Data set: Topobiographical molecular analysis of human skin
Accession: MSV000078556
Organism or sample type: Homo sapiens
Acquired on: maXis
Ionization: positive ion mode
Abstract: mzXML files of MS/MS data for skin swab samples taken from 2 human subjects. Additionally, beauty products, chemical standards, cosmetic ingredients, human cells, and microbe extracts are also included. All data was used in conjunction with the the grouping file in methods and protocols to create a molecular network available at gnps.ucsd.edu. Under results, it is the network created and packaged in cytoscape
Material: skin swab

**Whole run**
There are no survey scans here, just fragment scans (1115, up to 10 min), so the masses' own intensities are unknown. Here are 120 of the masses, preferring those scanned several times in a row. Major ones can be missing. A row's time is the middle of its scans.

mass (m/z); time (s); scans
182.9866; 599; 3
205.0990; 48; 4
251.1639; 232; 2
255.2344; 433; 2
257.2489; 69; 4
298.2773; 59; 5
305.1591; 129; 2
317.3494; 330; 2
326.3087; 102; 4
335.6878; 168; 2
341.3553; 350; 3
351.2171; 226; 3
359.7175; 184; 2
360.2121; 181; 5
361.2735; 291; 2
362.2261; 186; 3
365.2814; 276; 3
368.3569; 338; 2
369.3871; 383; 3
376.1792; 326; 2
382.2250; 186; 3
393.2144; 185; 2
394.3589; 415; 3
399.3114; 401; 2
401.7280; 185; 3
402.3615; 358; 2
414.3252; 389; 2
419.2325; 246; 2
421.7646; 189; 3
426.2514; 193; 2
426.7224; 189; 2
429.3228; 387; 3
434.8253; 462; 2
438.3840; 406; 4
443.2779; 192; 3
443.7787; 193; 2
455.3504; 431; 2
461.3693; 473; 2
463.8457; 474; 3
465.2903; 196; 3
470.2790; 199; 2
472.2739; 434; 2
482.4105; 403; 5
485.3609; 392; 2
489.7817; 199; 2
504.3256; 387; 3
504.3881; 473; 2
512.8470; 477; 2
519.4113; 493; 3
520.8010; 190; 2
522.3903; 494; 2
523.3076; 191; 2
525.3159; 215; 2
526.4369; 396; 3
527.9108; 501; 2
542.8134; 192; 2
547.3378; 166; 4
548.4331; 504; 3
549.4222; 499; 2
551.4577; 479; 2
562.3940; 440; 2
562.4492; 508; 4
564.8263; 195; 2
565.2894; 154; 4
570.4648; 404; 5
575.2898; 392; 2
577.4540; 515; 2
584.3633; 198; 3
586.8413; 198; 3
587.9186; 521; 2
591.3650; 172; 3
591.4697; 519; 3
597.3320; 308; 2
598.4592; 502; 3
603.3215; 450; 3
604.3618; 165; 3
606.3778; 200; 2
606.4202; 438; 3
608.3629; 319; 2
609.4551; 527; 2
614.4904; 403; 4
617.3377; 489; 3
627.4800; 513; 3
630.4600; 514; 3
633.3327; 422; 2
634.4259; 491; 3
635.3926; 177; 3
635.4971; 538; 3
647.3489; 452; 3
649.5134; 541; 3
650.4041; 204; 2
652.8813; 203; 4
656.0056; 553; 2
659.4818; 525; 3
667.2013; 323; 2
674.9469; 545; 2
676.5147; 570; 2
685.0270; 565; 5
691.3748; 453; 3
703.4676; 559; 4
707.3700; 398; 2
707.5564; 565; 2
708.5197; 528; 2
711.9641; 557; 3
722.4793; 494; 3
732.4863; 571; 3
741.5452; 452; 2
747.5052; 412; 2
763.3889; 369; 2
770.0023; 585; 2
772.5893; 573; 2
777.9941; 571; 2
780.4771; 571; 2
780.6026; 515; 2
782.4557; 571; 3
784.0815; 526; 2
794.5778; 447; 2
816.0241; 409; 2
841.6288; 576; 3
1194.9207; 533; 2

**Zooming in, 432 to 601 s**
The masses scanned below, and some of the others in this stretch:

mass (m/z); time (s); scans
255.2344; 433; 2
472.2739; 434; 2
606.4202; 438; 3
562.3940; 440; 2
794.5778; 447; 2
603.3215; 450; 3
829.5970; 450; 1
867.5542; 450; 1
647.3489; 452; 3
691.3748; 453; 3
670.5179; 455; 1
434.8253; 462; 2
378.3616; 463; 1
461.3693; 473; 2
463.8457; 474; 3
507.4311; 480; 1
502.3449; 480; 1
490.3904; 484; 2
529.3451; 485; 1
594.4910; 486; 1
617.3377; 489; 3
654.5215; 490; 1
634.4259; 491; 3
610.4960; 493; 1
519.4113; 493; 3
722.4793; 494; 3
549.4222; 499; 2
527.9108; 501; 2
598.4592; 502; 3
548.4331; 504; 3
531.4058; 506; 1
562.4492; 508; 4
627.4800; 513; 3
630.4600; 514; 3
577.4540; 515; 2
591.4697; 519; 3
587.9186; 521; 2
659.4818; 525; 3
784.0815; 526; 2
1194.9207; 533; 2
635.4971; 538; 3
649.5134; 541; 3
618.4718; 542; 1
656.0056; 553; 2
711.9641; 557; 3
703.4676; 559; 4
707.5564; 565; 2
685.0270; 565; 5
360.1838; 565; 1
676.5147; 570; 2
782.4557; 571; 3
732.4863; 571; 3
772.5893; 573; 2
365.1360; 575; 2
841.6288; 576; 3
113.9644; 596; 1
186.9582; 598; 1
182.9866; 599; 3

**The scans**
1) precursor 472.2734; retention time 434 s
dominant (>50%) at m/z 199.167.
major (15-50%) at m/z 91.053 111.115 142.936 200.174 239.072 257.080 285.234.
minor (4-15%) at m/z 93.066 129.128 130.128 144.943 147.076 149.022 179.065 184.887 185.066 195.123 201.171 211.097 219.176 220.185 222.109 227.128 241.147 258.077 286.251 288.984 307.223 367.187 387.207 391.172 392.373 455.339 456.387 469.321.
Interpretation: Best ion formula, uncertain: C27H38NO6+.
Candidates for C27H34O6 [M+NH4]+, with the chance of each:
CC(C)C(=O)OCC(C)(C)C(OC(=O)c1ccccc1C(=O)OCc1ccccc1)C(C)C: 48%
other: 52%
Fragment ions:
367.187 C23H27O4+ (C4H11NO2 lost)
307.223 C19H31O3+ (C8H7NO3 lost)
286.251 C20H32N+ (C7H6O6 lost)
258.077 C14H12NO4+
257.080 C15H13O4+
227.128 C12H19O4+
222.109 C12H16NO3+
211.097 C11H15O4+
199.167 C12H23O2+
195.123 C8H19O5+
149.022 C8H5O3+
129.128 C8H17O+
111.115 C8H15+
91.053 C7H7+

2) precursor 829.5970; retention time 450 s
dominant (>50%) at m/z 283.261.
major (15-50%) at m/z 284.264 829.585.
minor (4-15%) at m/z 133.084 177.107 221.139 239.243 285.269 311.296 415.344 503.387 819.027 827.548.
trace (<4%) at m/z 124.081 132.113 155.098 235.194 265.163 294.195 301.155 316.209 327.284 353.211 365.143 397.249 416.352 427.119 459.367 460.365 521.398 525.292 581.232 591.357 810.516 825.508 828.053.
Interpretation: Best ion formula, uncertain: C46H86O10P+. Another ion of the same compound would help confirm this.
Fragment ions:
829.585 C46H86O10P+ precursor
311.296 C20H39O2+
283.261 C18H35O2+

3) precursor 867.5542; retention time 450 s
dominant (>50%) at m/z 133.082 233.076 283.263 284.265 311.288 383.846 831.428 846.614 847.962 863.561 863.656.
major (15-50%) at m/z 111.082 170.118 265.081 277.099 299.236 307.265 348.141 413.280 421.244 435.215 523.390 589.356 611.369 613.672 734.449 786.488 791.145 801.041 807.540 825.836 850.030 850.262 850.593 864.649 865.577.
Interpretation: Best ion formula, uncertain: C46H85KO10P+. Another ion of the same compound would help confirm this.

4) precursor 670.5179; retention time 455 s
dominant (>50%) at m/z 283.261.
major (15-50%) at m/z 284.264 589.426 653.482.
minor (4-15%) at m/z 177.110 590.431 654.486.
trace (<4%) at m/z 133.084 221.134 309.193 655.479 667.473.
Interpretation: Tentatively CCCCCCCCCCCCCCCC(=O)OCCOCCOCCOCCOCCOCCOCCOCCOCCO or a related isomer (C34H68O11, [M+NH4]+). Class: Fatty Acyls.
Fragment ions:
653.482 C34H69O11+ (NH3 lost)
589.426 C32H61O9+
283.261 C18H35O2+
177.110 C8H17O4+

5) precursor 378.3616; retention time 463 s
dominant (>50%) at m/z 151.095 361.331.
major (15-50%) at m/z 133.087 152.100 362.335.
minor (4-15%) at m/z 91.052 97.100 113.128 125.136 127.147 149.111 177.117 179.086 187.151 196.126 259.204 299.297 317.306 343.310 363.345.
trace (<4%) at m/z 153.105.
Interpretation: Tentatively 2-[2-(2-pentadecoxyethoxy)ethoxy]ethanol, CCCCCCCCCCCCCCCOCCOCCOCCO or a related isomer (C21H44O4, [M+NH4]+). Class: Organooxygen compounds.
Fragment ions:
361.331 C21H45O4+ (NH3 lost)
317.306 C19H41O3+ (C2H7NO lost)
151.095 C6H15O4+
127.147 C9H19+
97.100 C7H13+

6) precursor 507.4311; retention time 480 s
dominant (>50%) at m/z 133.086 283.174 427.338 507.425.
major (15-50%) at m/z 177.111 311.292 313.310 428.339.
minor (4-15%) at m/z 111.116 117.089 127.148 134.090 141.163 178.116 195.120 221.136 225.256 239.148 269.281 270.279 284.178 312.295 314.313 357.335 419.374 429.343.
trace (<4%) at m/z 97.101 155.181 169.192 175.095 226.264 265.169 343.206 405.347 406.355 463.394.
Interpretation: Best ion formula, uncertain: C28H59O7+.
Candidates for C28H58O7 [M+H]+, with the chance of each:
CCCCCCCCCCCCCCCCOCCOCCOCCOCCOCCOCCO: 37%
other: 63%
Fragment ions:
507.425 C28H59O7+ precursor
427.338 C25H47O5+
419.374 C24H51O5+ (C4H8O2 lost)
357.335 C22H45O3+ (C6H14O4 lost)
313.310 C20H41O2+ (C8H18O5 lost)
283.174 C12H27O7+
269.281 C18H37O+
239.148 C10H23O6+
225.256 C16H33+
195.120 C8H19O5+
141.163 C10H21+
127.148 C9H19+
117.089 C6H13O2+
111.116 C8H15+

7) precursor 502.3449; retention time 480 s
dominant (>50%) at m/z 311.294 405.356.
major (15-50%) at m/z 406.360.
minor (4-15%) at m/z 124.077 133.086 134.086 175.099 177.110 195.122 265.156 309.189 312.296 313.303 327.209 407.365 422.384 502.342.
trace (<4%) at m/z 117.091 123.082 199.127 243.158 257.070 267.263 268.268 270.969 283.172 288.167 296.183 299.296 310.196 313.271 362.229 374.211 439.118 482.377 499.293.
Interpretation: C23H52NO8S+; most likely C23H48O8S as [M+NH4]+. No structure assigned. This scan alone may not settle the call.
Candidates for C23H48O8S [M+NH4]+, with the chance of each:
CCCCCCCCCCCCCCCOCCOCCOCCOCCOS(=O)(=O)O: 44%
other: 56%
Fragment ions:
502.342 C23H52NO8S+ precursor
405.356 C23H49O5+ (H3NO3S lost)
311.294 C20H39O2+
309.189 C14H29O7+
195.122 C8H19O5+
177.110 C8H17O4+
133.086 C6H13O3+

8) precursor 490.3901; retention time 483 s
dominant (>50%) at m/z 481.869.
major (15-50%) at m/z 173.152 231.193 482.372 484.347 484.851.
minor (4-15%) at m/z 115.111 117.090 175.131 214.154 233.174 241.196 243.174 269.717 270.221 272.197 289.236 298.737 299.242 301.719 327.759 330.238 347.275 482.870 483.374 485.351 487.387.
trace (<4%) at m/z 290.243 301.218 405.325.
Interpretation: Best ion formula, uncertain: C30H52NO4+. This scan alone may not settle the call. Some main peaks are unassigned, so the spectrum may be mixed.

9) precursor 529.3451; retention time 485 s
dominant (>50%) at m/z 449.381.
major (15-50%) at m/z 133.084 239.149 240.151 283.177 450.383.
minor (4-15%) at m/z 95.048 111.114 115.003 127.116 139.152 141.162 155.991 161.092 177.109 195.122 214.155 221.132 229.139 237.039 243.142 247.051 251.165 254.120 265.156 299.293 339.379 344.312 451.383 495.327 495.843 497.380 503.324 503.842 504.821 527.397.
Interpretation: Tentatively CCCCCCCCCCCCCCCOCCOCCOCCOCCOCCOS(=O)(=O)O or a related isomer (C25H52O9S, [M+H]+). This scan alone may not settle the call.
Candidates for C25H52O9S [M+H]+, with the chance of each:
CCCCCCCCCCCCCCCOCCOCCOCCOCCOCCOS(=O)(=O)O: 33%
other: 67%
Fragment ions:
449.381 C25H53O6+ (SO3 lost)
299.293 C19H39O2+
265.156 C19H21O+
243.142 C13H23O2S+
239.149 C10H23O6+
195.122 C8H19O5+
177.109 C8H17O4+
141.162 C10H21+
133.084 C6H13O3+
115.003 C4H3O4+
95.048 C6H7O+

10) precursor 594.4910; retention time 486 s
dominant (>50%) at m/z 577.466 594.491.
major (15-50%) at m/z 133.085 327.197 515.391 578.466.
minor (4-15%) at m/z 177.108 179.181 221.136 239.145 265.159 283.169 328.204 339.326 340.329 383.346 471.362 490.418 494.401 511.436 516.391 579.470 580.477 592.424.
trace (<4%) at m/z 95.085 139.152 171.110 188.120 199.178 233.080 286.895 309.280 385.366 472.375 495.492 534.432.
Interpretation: Best ion formula, uncertain: C32H68NO8+. This scan alone may not settle the call.
Fragment ions:
594.491 C32H68NO8+ precursor
580.477 C31H66NO8+ (CH2 lost)
578.466 C31H64NO8+ (CH4 lost)
577.466 C32H65O8+ (NH3 lost)
511.436 C31H59O5+
494.401 C26H56NO7+ (C6H12O lost)
490.418 C31H56NO3+
327.197 C14H31O8+
239.145 C10H23O6+

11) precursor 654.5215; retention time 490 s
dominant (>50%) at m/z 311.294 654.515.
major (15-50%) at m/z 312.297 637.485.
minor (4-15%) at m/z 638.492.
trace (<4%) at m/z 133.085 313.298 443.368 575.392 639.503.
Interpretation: Tentatively CCCCCCCCCCCCCCCCCC(=O)OCCOCCOCCOCCOCCOCCOCCOCCO or a related isomer (C34H68O10, [M+NH4]+). Class: Fatty Acyls.
Fragment ions:
654.515 C34H72NO10+ precursor
637.485 C34H69O10+ (NH3 lost)
311.294 C20H39O2+

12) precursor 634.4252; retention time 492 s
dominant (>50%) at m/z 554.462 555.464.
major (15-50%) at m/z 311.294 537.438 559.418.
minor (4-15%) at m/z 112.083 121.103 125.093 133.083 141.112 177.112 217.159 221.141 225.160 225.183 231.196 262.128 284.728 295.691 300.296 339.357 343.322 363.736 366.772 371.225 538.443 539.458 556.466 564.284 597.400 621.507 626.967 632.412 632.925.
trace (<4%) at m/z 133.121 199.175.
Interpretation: Best ion formula, uncertain: C29H64NO11S+. This scan alone may not settle the call.

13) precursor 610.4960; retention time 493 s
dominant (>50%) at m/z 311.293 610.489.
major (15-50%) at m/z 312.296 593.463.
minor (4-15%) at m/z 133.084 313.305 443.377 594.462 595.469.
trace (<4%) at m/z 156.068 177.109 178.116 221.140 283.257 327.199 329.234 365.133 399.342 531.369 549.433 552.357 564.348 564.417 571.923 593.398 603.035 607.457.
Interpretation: Tentatively CCCCCCCCCCCCCCCCCC(=O)OCCOCCOCCOCCOCCOCCOCCO or a related isomer (C32H64O9, [M+NH4]+). Class: Fatty Acyls.
Fragment ions:
610.489 C32H68NO9+ precursor
593.463 C32H65O9+ (NH3 lost)
313.305 C20H41O2+
311.293 C20H39O2+

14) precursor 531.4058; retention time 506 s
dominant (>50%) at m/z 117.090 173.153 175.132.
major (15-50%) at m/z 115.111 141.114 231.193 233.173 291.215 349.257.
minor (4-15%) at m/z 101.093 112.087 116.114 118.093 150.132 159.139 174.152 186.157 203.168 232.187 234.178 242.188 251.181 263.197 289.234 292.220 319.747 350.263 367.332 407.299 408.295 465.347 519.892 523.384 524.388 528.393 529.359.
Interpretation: Best ion formula, uncertain: C33H55O5+.
Fragment ions:
367.332 C27H43+ (C6H12O5 lost)
291.215 C15H31O5+
289.234 C16H33O4+
263.197 C17H27O2+
251.181 C12H27O5+
233.173 C12H25O4+
231.193 C13H27O3+
175.132 C9H19O3+
173.153 C10H21O2+
117.090 C6H13O2+
115.111 C7H15O+

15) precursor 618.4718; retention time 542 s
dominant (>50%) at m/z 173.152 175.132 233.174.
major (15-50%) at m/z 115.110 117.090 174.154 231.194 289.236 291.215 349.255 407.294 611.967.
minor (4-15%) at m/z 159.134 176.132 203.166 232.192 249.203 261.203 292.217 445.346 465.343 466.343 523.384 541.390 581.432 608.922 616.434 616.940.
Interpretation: Best ion formula, uncertain: C34H66NO8+. The selected precursor is its M+2 isotope peak.

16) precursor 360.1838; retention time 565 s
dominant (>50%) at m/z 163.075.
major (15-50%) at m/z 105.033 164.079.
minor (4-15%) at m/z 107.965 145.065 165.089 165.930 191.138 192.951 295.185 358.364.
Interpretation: Tentatively Di(propylene glycol) dibenzoate, CC(COCC(C)OC(=O)c1ccccc1)OC(=O)c1ccccc1 or a related isomer (C20H22O5, [M+NH4]+). This scan alone may not settle the call.
Candidates for C20H22O5 [M+NH4]+, with the chance of each:
Di(propylene glycol) dibenzoate, CC(COCC(C)OC(=O)c1ccccc1)OC(=O)c1ccccc1: 22%
2-(2-benzoyloxypropoxy)propyl benzoate, CC(COC(=O)c1ccccc1)OCC(C)OC(=O)c1ccccc1: 9%
3-(3-benzoyloxypropoxy)propyl benzoate, O=C(OCCCOCCCOC(=O)c1ccccc1)c1ccccc1: 6%
2-(1-benzoyloxypropan-2-yloxy)propyl benzoate, CC(COC(=O)c1ccccc1)OC(C)COC(=O)c1ccccc1: 5%
other: 58%
Fragment ions:
165.089 C10H13O2+ (C10H13NO3 lost)
163.075 C10H11O2+ (C10H15NO3 lost)
145.065 C10H9O+
105.033 C7H5O+

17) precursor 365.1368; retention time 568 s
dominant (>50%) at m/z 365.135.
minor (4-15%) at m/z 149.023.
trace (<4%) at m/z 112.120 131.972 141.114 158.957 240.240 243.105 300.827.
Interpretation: Best ion formula, uncertain: C20H22NaO5+. This scan alone may not settle the call.

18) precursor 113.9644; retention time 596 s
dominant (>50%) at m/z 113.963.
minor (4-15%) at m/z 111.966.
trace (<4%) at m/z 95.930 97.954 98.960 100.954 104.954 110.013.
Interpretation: Likely inorganic or metal-containing ion.

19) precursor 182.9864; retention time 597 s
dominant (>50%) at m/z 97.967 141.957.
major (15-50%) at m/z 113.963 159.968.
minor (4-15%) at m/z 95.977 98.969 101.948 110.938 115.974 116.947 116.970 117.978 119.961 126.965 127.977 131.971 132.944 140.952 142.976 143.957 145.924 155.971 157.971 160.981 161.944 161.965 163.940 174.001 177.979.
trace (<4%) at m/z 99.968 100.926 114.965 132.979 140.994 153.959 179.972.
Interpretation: Likely inorganic or metal-containing ion.

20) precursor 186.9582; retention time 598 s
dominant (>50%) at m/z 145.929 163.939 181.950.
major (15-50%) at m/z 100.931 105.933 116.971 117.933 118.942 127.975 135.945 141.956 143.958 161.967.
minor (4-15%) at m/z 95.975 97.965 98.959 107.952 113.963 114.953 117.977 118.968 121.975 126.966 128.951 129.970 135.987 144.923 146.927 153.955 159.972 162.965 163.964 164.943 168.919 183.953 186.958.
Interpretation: Likely inorganic or metal-containing ion.

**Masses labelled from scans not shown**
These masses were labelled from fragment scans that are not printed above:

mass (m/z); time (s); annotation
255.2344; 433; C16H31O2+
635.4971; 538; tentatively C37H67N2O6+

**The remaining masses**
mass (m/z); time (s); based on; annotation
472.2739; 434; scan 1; tentatively C27H38NO6+
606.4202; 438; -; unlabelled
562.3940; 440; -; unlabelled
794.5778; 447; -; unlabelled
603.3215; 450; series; probably an ethoxylated polymer, one of a series with steps of C2H4O
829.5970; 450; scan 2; tentatively C46H86O10P+
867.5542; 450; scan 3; tentatively C46H85KO10P+
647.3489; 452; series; probably an ethoxylated polymer, one of a series with steps of C2H4O
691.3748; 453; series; probably an ethoxylated polymer, one of a series with steps of C2H4O
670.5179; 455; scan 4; tentatively CCCCCCCCCCCCCCCC(=O)OCCOCCOCCOCCOCCOCCOCCOCCOCCO or an isomer, C34H68O11 [M+NH4]+, usually a lab contaminant
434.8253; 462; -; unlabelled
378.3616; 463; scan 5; tentatively 2-[2-(2-pentadecoxyethoxy)ethoxy]ethanol or an isomer, C21H44O4 [M+NH4]+, usually a lab contaminant
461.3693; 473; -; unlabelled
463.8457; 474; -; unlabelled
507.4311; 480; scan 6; tentatively C28H59O7+
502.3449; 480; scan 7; probably C23H48O8S [M+NH4]+
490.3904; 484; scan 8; tentatively C30H52NO4+ (the spectrum may be mixed)
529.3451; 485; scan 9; tentatively CCCCCCCCCCCCCCCOCCOCCOCCOCCOCCOS(=O)(=O)O or an isomer, C25H52O9S [M+H]+, usually a lab contaminant
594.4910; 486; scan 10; tentatively C32H68NO8+
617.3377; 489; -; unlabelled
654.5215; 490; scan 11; tentatively CCCCCCCCCCCCCCCCCC(=O)OCCOCCOCCOCCOCCOCCOCCOCCO or an isomer, C34H68O10 [M+NH4]+, usually a lab contaminant
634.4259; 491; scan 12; tentatively C29H64NO11S+
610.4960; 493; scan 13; tentatively CCCCCCCCCCCCCCCCCC(=O)OCCOCCOCCOCCOCCOCCOCCO or an isomer, C32H64O9 [M+NH4]+, usually a lab contaminant
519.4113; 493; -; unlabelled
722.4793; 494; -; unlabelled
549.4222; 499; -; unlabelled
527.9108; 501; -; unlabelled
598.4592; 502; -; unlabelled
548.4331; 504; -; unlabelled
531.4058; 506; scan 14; tentatively C33H55O5+
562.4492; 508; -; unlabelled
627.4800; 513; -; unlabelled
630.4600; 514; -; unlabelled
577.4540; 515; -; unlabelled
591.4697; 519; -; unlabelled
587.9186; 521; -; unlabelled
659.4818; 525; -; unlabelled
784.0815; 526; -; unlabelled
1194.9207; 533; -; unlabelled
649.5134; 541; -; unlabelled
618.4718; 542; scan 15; perhaps an isotope peak of C34H66NO8+
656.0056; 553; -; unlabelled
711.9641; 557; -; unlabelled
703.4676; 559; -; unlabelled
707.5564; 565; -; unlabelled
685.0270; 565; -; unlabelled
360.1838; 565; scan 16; tentatively Di(propylene glycol) dibenzoate or an isomer, C20H22O5 [M+NH4]+, usually a lab contaminant
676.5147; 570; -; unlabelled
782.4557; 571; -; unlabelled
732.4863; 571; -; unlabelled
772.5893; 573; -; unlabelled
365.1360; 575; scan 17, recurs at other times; tentatively C20H22NaO5+ (perhaps background, or a peak's tail)
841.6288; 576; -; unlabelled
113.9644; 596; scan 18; probably an inorganic or metal-containing ion
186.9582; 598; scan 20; probably an inorganic or metal-containing ion
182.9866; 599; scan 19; probably an inorganic or metal-containing ion